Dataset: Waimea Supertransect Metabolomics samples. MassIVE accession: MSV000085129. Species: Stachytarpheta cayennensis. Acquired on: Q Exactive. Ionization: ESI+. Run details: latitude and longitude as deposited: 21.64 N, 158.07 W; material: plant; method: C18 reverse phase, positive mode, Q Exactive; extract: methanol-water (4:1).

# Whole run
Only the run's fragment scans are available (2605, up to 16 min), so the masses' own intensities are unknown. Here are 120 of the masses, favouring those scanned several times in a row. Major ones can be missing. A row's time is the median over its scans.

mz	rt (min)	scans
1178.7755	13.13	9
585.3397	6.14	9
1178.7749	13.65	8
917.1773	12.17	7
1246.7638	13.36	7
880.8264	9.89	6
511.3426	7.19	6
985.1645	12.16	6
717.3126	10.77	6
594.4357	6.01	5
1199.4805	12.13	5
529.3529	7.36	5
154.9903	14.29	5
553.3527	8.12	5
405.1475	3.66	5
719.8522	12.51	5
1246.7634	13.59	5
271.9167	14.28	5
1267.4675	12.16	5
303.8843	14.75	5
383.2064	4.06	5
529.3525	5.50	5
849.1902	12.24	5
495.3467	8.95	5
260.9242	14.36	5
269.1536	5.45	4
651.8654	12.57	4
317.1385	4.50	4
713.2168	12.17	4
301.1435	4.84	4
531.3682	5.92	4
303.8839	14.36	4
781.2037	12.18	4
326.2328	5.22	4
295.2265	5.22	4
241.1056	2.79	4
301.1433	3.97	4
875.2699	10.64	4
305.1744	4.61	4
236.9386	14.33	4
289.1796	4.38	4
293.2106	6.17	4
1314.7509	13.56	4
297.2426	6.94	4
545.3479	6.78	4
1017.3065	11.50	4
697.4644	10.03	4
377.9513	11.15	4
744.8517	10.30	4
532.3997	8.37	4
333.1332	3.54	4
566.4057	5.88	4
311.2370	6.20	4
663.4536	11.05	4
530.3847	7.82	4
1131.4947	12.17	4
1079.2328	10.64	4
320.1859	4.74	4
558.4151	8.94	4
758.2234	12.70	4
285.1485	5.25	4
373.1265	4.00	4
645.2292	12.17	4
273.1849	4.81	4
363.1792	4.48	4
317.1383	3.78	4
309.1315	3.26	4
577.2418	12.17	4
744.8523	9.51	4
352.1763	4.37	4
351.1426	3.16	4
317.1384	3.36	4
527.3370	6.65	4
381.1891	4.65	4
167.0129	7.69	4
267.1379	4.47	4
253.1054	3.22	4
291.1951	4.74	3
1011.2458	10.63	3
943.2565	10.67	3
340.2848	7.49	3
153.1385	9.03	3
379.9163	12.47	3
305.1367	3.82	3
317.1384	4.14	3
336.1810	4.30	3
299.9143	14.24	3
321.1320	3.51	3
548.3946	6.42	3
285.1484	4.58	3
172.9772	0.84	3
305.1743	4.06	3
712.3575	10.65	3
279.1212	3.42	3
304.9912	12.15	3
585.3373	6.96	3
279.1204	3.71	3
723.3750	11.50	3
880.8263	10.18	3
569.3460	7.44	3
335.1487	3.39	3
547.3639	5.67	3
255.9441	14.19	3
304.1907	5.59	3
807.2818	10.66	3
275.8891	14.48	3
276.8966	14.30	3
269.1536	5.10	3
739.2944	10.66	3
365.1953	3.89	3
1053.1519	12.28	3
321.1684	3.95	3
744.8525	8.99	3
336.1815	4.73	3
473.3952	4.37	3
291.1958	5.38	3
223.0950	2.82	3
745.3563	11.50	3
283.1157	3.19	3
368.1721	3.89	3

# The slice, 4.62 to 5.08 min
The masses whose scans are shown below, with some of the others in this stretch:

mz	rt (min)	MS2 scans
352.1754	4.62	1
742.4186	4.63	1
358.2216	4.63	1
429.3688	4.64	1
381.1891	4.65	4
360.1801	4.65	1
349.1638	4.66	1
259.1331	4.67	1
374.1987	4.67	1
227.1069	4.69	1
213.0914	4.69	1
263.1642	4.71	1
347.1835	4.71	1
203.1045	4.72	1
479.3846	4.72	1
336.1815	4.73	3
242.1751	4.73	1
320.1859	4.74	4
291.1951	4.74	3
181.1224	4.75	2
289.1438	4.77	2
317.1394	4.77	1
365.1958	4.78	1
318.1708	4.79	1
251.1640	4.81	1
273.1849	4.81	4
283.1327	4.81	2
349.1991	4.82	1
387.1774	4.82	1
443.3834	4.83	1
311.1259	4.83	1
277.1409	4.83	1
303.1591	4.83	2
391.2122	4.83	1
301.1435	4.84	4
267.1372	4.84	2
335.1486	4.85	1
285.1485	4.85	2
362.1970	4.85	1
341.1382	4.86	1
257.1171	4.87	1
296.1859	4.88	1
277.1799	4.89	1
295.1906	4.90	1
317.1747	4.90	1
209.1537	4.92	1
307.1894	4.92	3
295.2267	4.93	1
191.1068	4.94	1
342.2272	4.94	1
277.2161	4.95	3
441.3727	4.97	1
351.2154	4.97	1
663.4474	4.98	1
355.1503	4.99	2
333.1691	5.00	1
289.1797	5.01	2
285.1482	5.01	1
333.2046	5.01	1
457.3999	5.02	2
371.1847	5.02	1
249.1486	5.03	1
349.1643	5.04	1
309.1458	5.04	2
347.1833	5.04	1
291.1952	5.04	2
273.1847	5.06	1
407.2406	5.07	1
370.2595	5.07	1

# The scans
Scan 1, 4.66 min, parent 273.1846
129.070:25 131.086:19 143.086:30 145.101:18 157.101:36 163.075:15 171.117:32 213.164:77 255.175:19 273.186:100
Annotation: Composition C18H25O2+; not identified further.
Peak assignments:
- 129.070: C10H9+
- 131.086: C10H11+
- 143.086: C11H11+
- 145.101: C11H13+
- 157.101: C12H13+
- 163.075: C10H11O2+
- 171.117: C13H15+
- 213.164: C16H21+ (loss of C2H4O2)
- 255.175: C18H23O+ (loss of H2O)
- 273.186: C18H25O2+ (precursor)

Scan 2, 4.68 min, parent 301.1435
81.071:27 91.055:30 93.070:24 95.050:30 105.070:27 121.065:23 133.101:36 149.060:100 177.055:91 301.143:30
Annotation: Composition C18H21O4+; not identified further.
Peak assignments:
- 81.071: C6H9+
- 91.055: C7H7+
- 93.070: C7H9+
- 95.050: C6H7O+
- 105.070: C8H9+
- 121.065: C8H9O+
- 133.101: C10H13+
- 149.060: C9H9O2+
- 177.055: C10H9O3+
- 301.143: C18H21O4+ (precursor)

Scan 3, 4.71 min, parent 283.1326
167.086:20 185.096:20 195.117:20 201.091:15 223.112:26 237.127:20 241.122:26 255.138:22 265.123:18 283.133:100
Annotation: Composition C18H19O3+; not identified further.
Peak assignments:
- 167.086: C13H11+
- 185.096: C13H13O+ (loss of C5H6O2)
- 195.117: C15H15+ (loss of C3H4O3)
- 201.091: C13H13O2+ (loss of C5H6O)
- 223.112: C16H15O+ (loss of C2H4O2)
- 237.127: C17H17O+ (loss of CH2O2)
- 241.122: C16H17O2+ (loss of C2H2O)
- 255.138: C17H19O2+ (loss of CO)
- 265.123: C18H17O2+ (loss of H2O)
- 283.133: C18H19O3+ (precursor)

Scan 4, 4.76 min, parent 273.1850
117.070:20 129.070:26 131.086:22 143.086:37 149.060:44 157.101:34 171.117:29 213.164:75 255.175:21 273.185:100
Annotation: Composition C18H25O2+; not identified further.
Peak assignments:
- 117.070: C9H9+
- 129.070: C10H9+
- 131.086: C10H11+
- 143.086: C11H11+
- 149.060: C9H9O2+
- 157.101: C12H13+
- 171.117: C13H15+
- 213.164: C16H21+ (loss of C2H4O2)
- 255.175: C18H23O+ (loss of H2O)
- 273.185: C18H25O2+ (precursor)

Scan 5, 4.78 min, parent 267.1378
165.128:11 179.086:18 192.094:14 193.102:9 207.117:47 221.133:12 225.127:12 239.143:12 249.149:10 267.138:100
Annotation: Composition C18H19O2+; not identified further.
Peak assignments:
- 179.086: C14H11+ (loss of C4H8O2)
- 192.094: C15H12+•
- 193.102: C15H13+ (loss of C3H6O2)
- 207.117: C16H15+ (loss of C2H4O2)
- 221.133: C17H17+ (loss of CH2O2)
- 225.127: C16H17O+ (loss of C2H2O)
- 239.143: C17H19O+ (loss of CO)
- 267.138: C18H19O2+ (precursor)

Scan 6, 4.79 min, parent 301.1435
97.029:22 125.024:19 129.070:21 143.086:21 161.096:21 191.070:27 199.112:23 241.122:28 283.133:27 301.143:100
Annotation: Composition C18H21O4+; not identified further.
Peak assignments:
- 97.029: C5H5O2+
- 125.024: C6H5O3+
- 129.070: C10H9+
- 143.086: C11H11+
- 161.096: C11H13O+
- 191.070: C11H11O3+
- 199.112: C14H15O+
- 241.122: C16H17O2+ (loss of C2H4O2)
- 283.133: C18H19O3+ (loss of H2O)
- 301.143: C18H21O4+ (precursor)

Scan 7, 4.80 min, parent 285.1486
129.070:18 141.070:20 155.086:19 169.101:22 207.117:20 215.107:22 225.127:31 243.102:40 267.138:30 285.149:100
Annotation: Composition C18H21O3+; not identified further.
Peak assignments:
- 129.070: C10H9+
- 141.070: C11H9+
- 155.086: C12H11+
- 169.101: C13H13+
- 207.117: C16H15+ (loss of C2H6O3)
- 215.107: C14H15O2+ (loss of C4H6O)
- 225.127: C16H17O+ (loss of C2H4O2)
- 243.102: C15H15O3+ (loss of C3H6)
- 267.138: C18H19O2+ (loss of H2O)
- 285.149: C18H21O3+ (precursor)

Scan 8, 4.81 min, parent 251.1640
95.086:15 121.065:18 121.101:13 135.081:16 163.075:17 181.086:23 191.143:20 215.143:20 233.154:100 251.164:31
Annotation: Likely formula C15H22O3 ([M+H]+, ion C15H23O3+). Likely class: Prenol lipids.
Peak assignments:
- 95.086: C7H11+
- 121.065: C8H9O+
- 121.101: C9H13+
- 135.081: C9H11O+
- 163.075: C10H11O2+ (loss of C5H12O)
- 181.086: C10H13O3+ (loss of C5H10)
- 191.143: C13H19O+ (loss of C2H4O2)
- 215.143: C15H19O+ (loss of 2 H2O)
- 233.154: C15H21O2+ (loss of H2O)
- 251.164: C15H23O3+ (precursor)

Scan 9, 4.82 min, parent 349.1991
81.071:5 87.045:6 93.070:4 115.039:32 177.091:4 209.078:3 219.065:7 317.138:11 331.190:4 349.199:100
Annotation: Best ion formula, uncertain: C18H30NaO5+. Another ion of the same compound would help confirm this.
Peak assignments:
- 81.071: C6H9+
- 87.045: C4H7O2+
- 93.070: C7H9+
- 115.039: C5H7O3+
- 177.091: C11H13O2+
- 209.078: C9H14NaO4+
- 331.190: C18H28NaO4+ (loss of H2O)
- 349.199: C18H30NaO5+ (precursor)

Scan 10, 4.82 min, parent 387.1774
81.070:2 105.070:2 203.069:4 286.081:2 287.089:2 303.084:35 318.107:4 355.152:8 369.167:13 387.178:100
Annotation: Likely formula C20H28O6 ([M+Na]+, ion C20H28NaO6+).
Peak assignments:
- 81.070: C6H9+
- 105.070: C8H9+
- 203.069: C10H12NaO3+
- 287.089: C14H16NaO5+
- 303.084: C14H16NaO6+ (loss of C6H12)
- 318.107: C15H19NaO6+•
- 355.152: C19H24NaO5+ (loss of CH4O)
- 369.167: C20H26NaO5+ (loss of H2O)
- 387.178: C20H28NaO6+ (precursor)

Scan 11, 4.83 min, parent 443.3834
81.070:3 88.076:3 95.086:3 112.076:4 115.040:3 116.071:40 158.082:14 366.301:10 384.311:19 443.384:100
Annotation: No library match. Ranked ion formulas (unconfirmed): C25H51N2O4+ 0.58. Top candidate: [M+H]+ of C25H50N2O4. If C25H51N2O4+: assigned ions: 384.311 C22H42NO4+, 366.301 C22H40NO3+, 158.082 C7H12NO3+, 116.071 C5H10NO2+, 115.040 C5H7O3+, 112.076 C6H10NO+, 95.086 C7H11+, 88.076 C4H10NO+, 81.070 C6H9+. Precursor loses C3H9N to 384.311.

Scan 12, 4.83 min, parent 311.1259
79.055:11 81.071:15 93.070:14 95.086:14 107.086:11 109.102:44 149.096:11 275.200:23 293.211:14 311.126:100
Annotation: Composition C17H20NaO4+; not identified further. Another ion of the same compound would help confirm this.
Peak assignments:
- 79.055: C6H7+
- 81.071: C6H9+
- 93.070: C7H9+
- 95.086: C7H11+
- 107.086: C8H11+
- 109.102: C8H13+
- 149.096: C10H13O+
- 311.126: C17H20NaO4+ (precursor)

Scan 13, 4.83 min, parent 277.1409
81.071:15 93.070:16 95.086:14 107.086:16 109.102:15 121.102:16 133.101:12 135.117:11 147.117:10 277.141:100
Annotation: Likely formula C14H22O4 ([M+Na]+, ion C14H22NaO4+). Another ion of the same compound would help confirm this.
Peak assignments:
- 81.071: C6H9+
- 93.070: C7H9+
- 95.086: C7H11+
- 107.086: C8H11+
- 109.102: C8H13+
- 121.102: C9H13+
- 133.101: C10H13+
- 135.117: C10H15+
- 147.117: C11H15+
- 277.141: C14H22NaO4+ (precursor)

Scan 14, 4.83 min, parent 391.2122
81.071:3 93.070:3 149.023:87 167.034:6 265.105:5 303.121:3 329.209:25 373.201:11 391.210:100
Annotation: Composition C22H31O6+; not identified further.
Peak assignments:
- 149.023: C8H5O3+
- 167.034: C8H7O4+
- 373.201: C22H29O5+ (loss of H2O)
- 391.210: C22H31O6+ (precursor)

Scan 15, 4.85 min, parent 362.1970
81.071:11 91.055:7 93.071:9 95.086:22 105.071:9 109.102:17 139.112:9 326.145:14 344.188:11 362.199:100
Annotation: Best ion formula, uncertain: C20H28NO5+.
Peak assignments:
- 81.071: C6H9+
- 91.055: C7H7+
- 93.071: C7H9+
- 95.086: C7H11+
- 105.071: C8H9+
- 109.102: C8H13+
- 139.112: C9H15O+
- 362.199: C20H28NO5+ (precursor)

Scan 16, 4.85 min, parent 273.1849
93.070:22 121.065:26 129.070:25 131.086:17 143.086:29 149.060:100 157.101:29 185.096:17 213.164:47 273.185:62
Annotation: Composition C18H25O2+; not identified further.
Peak assignments:
- 93.070: C7H9+
- 121.065: C8H9O+
- 129.070: C10H9+
- 131.086: C10H11+
- 143.086: C11H11+
- 149.060: C9H9O2+
- 157.101: C12H13+
- 185.096: C13H13O+ (loss of C5H12O)
- 213.164: C16H21+ (loss of C2H4O2)
- 273.185: C18H25O2+ (precursor)

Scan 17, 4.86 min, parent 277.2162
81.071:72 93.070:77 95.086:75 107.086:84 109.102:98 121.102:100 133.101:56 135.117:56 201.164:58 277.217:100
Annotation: Composition C18H29O2+; not identified further. Likely class: Fatty Acyls.
Peak assignments:
- 81.071: C6H9+
- 93.070: C7H9+
- 95.086: C7H11+
- 107.086: C8H11+
- 109.102: C8H13+
- 121.102: C9H13+
- 133.101: C10H13+
- 135.117: C10H15+
- 201.164: C15H21+ (loss of C3H8O2)
- 277.217: C18H29O2+ (precursor)

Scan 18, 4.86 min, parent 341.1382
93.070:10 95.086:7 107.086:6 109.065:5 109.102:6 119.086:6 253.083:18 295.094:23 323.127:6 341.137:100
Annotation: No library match. No confident formula. Fragments with one fitting formula: 119.086 C9H11+, 109.102 C8H13+, 109.065 C7H9O+, 107.086 C8H11+, 95.086 C7H11+, 93.070 C7H9+.

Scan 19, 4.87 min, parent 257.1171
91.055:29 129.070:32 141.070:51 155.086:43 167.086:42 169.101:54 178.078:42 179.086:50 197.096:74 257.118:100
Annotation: Composition C16H17O3+; not identified further.
Peak assignments:
- 91.055: C7H7+
- 129.070: C10H9+
- 141.070: C11H9+
- 155.086: C12H11+
- 167.086: C13H11+ (loss of C3H6O3)
- 169.101: C13H13+ (loss of C3H4O3)
- 178.078: C14H10+•
- 179.086: C14H11+ (loss of C2H6O3)
- 197.096: C14H13O+ (loss of C2H4O2)
- 257.118: C16H17O3+ (precursor)

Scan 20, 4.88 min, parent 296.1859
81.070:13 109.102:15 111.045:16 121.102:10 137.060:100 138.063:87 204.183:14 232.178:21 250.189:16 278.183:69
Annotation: Composition C16H26NO4+; not identified further. Much of the strong signal is not assigned to this ion.

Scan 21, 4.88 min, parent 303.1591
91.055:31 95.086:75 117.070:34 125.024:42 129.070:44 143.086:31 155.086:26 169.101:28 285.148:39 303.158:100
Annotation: Composition C18H23O4+; not identified further.
Peak assignments:
- 91.055: C7H7+
- 95.086: C7H11+
- 117.070: C9H9+
- 125.024: C6H5O3+
- 129.070: C10H9+
- 143.086: C11H11+
- 155.086: C12H11+
- 169.101: C13H13+
- 285.148: C18H21O3+ (loss of H2O)
- 303.158: C18H23O4+ (precursor)

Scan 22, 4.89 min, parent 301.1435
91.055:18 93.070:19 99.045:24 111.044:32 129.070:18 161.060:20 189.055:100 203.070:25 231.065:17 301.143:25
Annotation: Composition C18H21O4+; not identified further.
Peak assignments:
- 91.055: C7H7+
- 93.070: C7H9+
- 99.045: C5H7O2+
- 111.044: C6H7O2+
- 129.070: C10H9+
- 161.060: C10H9O2+
- 189.055: C11H9O3+
- 203.070: C12H11O3+ (loss of C6H10O)
- 231.065: C13H11O4+ (loss of C5H10)
- 301.143: C18H21O4+ (precursor)

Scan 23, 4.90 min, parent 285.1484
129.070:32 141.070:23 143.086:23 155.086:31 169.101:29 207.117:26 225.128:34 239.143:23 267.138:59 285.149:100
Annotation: Composition C18H21O3+; not identified further.
Peak assignments:
- 129.070: C10H9+
- 141.070: C11H9+
- 143.086: C11H11+
- 155.086: C12H11+
- 169.101: C13H13+
- 207.117: C16H15+ (loss of C2H6O3)
- 225.128: C16H17O+ (loss of C2H4O2)
- 239.143: C17H19O+ (loss of CH2O2)
- 267.138: C18H19O2+ (loss of H2O)
- 285.149: C18H21O3+ (precursor)

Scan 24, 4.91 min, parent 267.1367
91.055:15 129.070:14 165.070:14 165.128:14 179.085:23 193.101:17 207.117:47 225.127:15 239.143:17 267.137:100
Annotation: Composition C18H19O2+; not identified further.
Peak assignments:
- 91.055: C7H7+
- 129.070: C10H9+
- 165.070: C13H9+
- 179.085: C14H11+ (loss of C4H8O2)
- 193.101: C15H13+ (loss of C3H6O2)
- 207.117: C16H15+ (loss of C2H4O2)
- 225.127: C16H17O+ (loss of C2H2O)
- 239.143: C17H19O+ (loss of CO)
- 267.137: C18H19O2+ (precursor)

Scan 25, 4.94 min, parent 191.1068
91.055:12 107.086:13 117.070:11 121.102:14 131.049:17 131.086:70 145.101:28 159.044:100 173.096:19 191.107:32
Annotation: Composition C12H15O2+; not identified further.
Peak assignments:
- 91.055: C7H7+
- 107.086: C8H11+ (loss of C4H4O2)
- 117.070: C9H9+ (loss of C3H6O2)
- 121.102: C9H13+ (loss of C3H2O2)
- 131.049: C9H7O+ (loss of C3H8O)
- 131.086: C10H11+ (loss of C2H4O2)
- 145.101: C11H13+ (loss of CH2O2)
- 173.096: C12H13O+ (loss of H2O)
- 191.107: C12H15O2+ (precursor)

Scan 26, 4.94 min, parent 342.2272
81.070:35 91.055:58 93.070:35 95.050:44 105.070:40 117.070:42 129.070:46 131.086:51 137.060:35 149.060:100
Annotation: Likely formula C18H28O5 ([M+NH4]+, ion C18H32NO5+).
Peak assignments:
- 81.070: C6H9+
- 91.055: C7H7+
- 93.070: C7H9+
- 95.050: C6H7O+
- 105.070: C8H9+
- 117.070: C9H9+
- 129.070: C10H9+
- 131.086: C10H11+
- 137.060: C8H9O2+
- 149.060: C9H9O2+

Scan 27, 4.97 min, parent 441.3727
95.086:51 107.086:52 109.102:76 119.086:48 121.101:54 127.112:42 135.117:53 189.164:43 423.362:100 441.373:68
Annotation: Likely formula C30H48O2 ([M+H]+, ion C30H49O2+). Likely class: Prenol lipids.
Chance of each structure:
- Soyaspongenol C, CC1(C)C=CC2(C)CCC3(C)C(=CCC4C5(C)CCC(O)C(C)(CO)C5CCC43C)C2C1 as [M+H]+ (0.14)
- soyasapogenol B, CC1(C)CC(O)C2(C)CCC3(C)C(=CCC4C5(C)CCC(O)C(C)(CO)C5CCC43C)C2C1 as [M+H-H2O]+ (0.08)
- CC1C(=O)CCC2C1(C)CCC1C2(C)CCC2(C)C3CC(C)(CO)CCC3(CO)CCC12C as [M+H-H2O]+ (0.03)
- not listed (0.75)
Peak assignments:
- 95.086: C7H11+
- 107.086: C8H11+
- 109.102: C8H13+
- 119.086: C9H11+
- 121.101: C9H13+
- 127.112: C8H15O+
- 135.117: C10H15+
- 189.164: C14H21+
- 423.362: C30H47O+ (loss of H2O)
- 441.373: C30H49O2+ (precursor)

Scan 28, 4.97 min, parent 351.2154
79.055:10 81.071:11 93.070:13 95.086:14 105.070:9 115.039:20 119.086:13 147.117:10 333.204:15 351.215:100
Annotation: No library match. Ranked ion formulas (unconfirmed): C18H32NaO5+ 0.13. Fragments with one fitting formula: 147.117 C11H15+, 119.086 C9H11+, 115.039 C5H7O3+, 105.070 C8H9+, 95.086 C7H11+, 93.070 C7H9+, 81.071 C6H9+, 79.055 C6H7+.

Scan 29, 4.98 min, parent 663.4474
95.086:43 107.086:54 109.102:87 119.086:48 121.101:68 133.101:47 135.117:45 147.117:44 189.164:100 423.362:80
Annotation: Best ion formula, uncertain: C38H63O9+.
Peak assignments:
- 95.086: C7H11+
- 107.086: C8H11+
- 109.102: C8H13+
- 119.086: C9H11+
- 121.101: C9H13+
- 133.101: C10H13+
- 135.117: C10H15+
- 147.117: C11H15+
- 189.164: C14H21+
- 423.362: C30H47O+

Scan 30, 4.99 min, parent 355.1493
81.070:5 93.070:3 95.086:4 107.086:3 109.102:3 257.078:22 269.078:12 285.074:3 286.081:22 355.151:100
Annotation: Likely formula C19H24O5 ([M+Na]+, ion C19H24NaO5+).
Peak assignments:
- 81.070: C6H9+
- 93.070: C7H9+
- 95.086: C7H11+
- 107.086: C8H11+
- 109.102: C8H13+
- 257.078: C13H14NaO4+ (loss of C6H10O)
- 269.078: C14H14NaO4+ (loss of C5H10O)
- 285.074: C14H14NaO5+ (loss of C5H10)
- 286.081: C14H15NaO5+•
- 355.151: C19H24NaO5+ (precursor)

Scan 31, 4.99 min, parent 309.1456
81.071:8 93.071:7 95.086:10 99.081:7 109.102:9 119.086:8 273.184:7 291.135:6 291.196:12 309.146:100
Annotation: Best ion formula, uncertain: C18H22NaO3+. Another ion of the same compound would help confirm this.
Peak assignments:
- 81.071: C6H9+
- 93.071: C7H9+
- 95.086: C7H11+
- 99.081: C6H11O+
- 109.102: C8H13+
- 119.086: C9H11+
- 291.135: C18H20NaO2+ (loss of H2O)
- 309.146: C18H22NaO3+ (precursor)

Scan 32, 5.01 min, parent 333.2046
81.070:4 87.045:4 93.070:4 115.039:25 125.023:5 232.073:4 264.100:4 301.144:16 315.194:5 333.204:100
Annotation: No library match. No confident formula. Precursor loses H2O to 315.194. Fragments with one fitting formula: 125.023 C6H5O3+, 115.039 C5H7O3+, 93.070 C7H9+, 87.045 C4H7O2+, 81.070 C6H9+.

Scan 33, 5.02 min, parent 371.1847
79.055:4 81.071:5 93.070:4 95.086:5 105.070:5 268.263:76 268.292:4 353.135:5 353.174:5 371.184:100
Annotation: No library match. No confident formula. Fragments with one fitting formula: 105.070 C8H9+, 95.086 C7H11+, 93.070 C7H9+, 81.071 C6H9+, 79.055 C6H7+.

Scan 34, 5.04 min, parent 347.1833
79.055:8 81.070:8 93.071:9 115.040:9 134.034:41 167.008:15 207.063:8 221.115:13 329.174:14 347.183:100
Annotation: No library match. No confident formula. Precursor loses H2O to 329.174. Fragments with one fitting formula: 115.040 C5H7O3+, 93.071 C7H9+, 81.070 C6H9+, 79.055 C6H7+.

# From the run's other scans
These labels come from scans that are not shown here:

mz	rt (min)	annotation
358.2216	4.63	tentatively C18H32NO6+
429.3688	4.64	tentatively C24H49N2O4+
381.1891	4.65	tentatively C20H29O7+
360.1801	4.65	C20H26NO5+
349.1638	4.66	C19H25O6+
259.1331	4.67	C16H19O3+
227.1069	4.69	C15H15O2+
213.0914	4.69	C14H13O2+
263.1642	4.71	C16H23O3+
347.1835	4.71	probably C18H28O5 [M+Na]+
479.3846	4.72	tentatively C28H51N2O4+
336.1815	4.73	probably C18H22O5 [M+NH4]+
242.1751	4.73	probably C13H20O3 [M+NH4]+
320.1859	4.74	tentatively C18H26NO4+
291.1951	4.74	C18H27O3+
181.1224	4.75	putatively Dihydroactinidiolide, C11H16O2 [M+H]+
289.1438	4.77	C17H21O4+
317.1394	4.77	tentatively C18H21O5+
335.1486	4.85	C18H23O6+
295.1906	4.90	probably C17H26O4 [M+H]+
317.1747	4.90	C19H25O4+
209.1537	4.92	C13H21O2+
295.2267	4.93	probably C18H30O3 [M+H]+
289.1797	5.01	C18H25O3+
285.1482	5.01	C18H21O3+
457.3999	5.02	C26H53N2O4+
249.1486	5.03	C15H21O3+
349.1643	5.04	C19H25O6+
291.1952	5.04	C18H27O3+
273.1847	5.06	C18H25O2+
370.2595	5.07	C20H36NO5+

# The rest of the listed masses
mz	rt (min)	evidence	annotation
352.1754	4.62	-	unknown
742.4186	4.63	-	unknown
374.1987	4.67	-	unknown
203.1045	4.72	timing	probably [M+Na]+ of the molecule that gives 181.1224 (putatively Dihydroactinidiolide)
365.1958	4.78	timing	probably [M+H]+ of the molecule that gives 387.1774 (C20H28O6)
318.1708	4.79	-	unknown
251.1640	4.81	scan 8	probably C15H22O3 [M+H]+
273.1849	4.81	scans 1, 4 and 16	C18H25O2+
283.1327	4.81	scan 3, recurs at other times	C18H19O3+ (perhaps background, or a peak's tail)
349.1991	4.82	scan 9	tentatively C18H30NaO5+
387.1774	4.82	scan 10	probably C20H28O6 [M+Na]+
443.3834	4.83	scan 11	unknown
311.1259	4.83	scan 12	probably C17H20NaO4+
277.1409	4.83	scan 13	probably C14H22O4 [M+Na]+
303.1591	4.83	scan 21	C18H23O4+
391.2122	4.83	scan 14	C22H31O6+
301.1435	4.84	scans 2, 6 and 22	C18H21O4+
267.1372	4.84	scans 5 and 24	C18H19O2+
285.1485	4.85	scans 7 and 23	C18H21O3+
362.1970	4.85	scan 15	tentatively C20H28NO5+
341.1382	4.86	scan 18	unknown
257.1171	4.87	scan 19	C16H17O3+
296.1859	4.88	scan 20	probably C16H26NO4+ (the spectrum may be mixed)
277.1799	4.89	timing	probably [M+H-H2O]+ of the molecule that gives 295.1906 (C17H26O4)
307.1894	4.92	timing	probably [M+H-H2O]+ of the molecule that gives 342.2272 (C18H28O5)
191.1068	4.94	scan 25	C12H15O2+
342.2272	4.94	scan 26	probably C18H28O5 [M+NH4]+
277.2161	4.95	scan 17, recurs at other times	C18H29O2+ (perhaps background, or a peak's tail)
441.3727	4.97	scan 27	probably C30H48O2 [M+H]+
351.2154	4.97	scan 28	unknown
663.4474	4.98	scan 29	tentatively C38H63O9+
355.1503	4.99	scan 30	probably C19H24O5 [M+Na]+
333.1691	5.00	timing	probably [M+H]+ of the molecule that gives 355.1503 (C19H24O5)
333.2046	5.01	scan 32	unknown
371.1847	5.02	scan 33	unknown
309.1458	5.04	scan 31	tentatively C18H22NaO3+
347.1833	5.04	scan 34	unknown
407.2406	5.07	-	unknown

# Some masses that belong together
- At 4.75 min, 2 masses probably come from one molecule, putatively Dihydroactinidiolide (C11H16O2): 181.1224 [M+H]+ and 203.1045 [M+Na]+.
- At 4.82 min, 2 masses probably come from one molecule, C20H28O6: 387.1774 [M+Na]+ and 365.1958 [M+H]+.
- At 4.90 min, 2 masses probably come from one molecule, C17H26O4: 295.1906 [M+H]+ and 277.1799 [M+H-H2O]+.
- At 4.94 min, 2 masses probably come from one molecule, C18H28O5: 342.2272 [M+NH4]+ and 307.1894 [M+H-H2O]+.
- At 4.99 min, 2 masses probably come from one molecule, C19H24O5: 355.1503 [M+Na]+ and 333.1691 [M+H]+.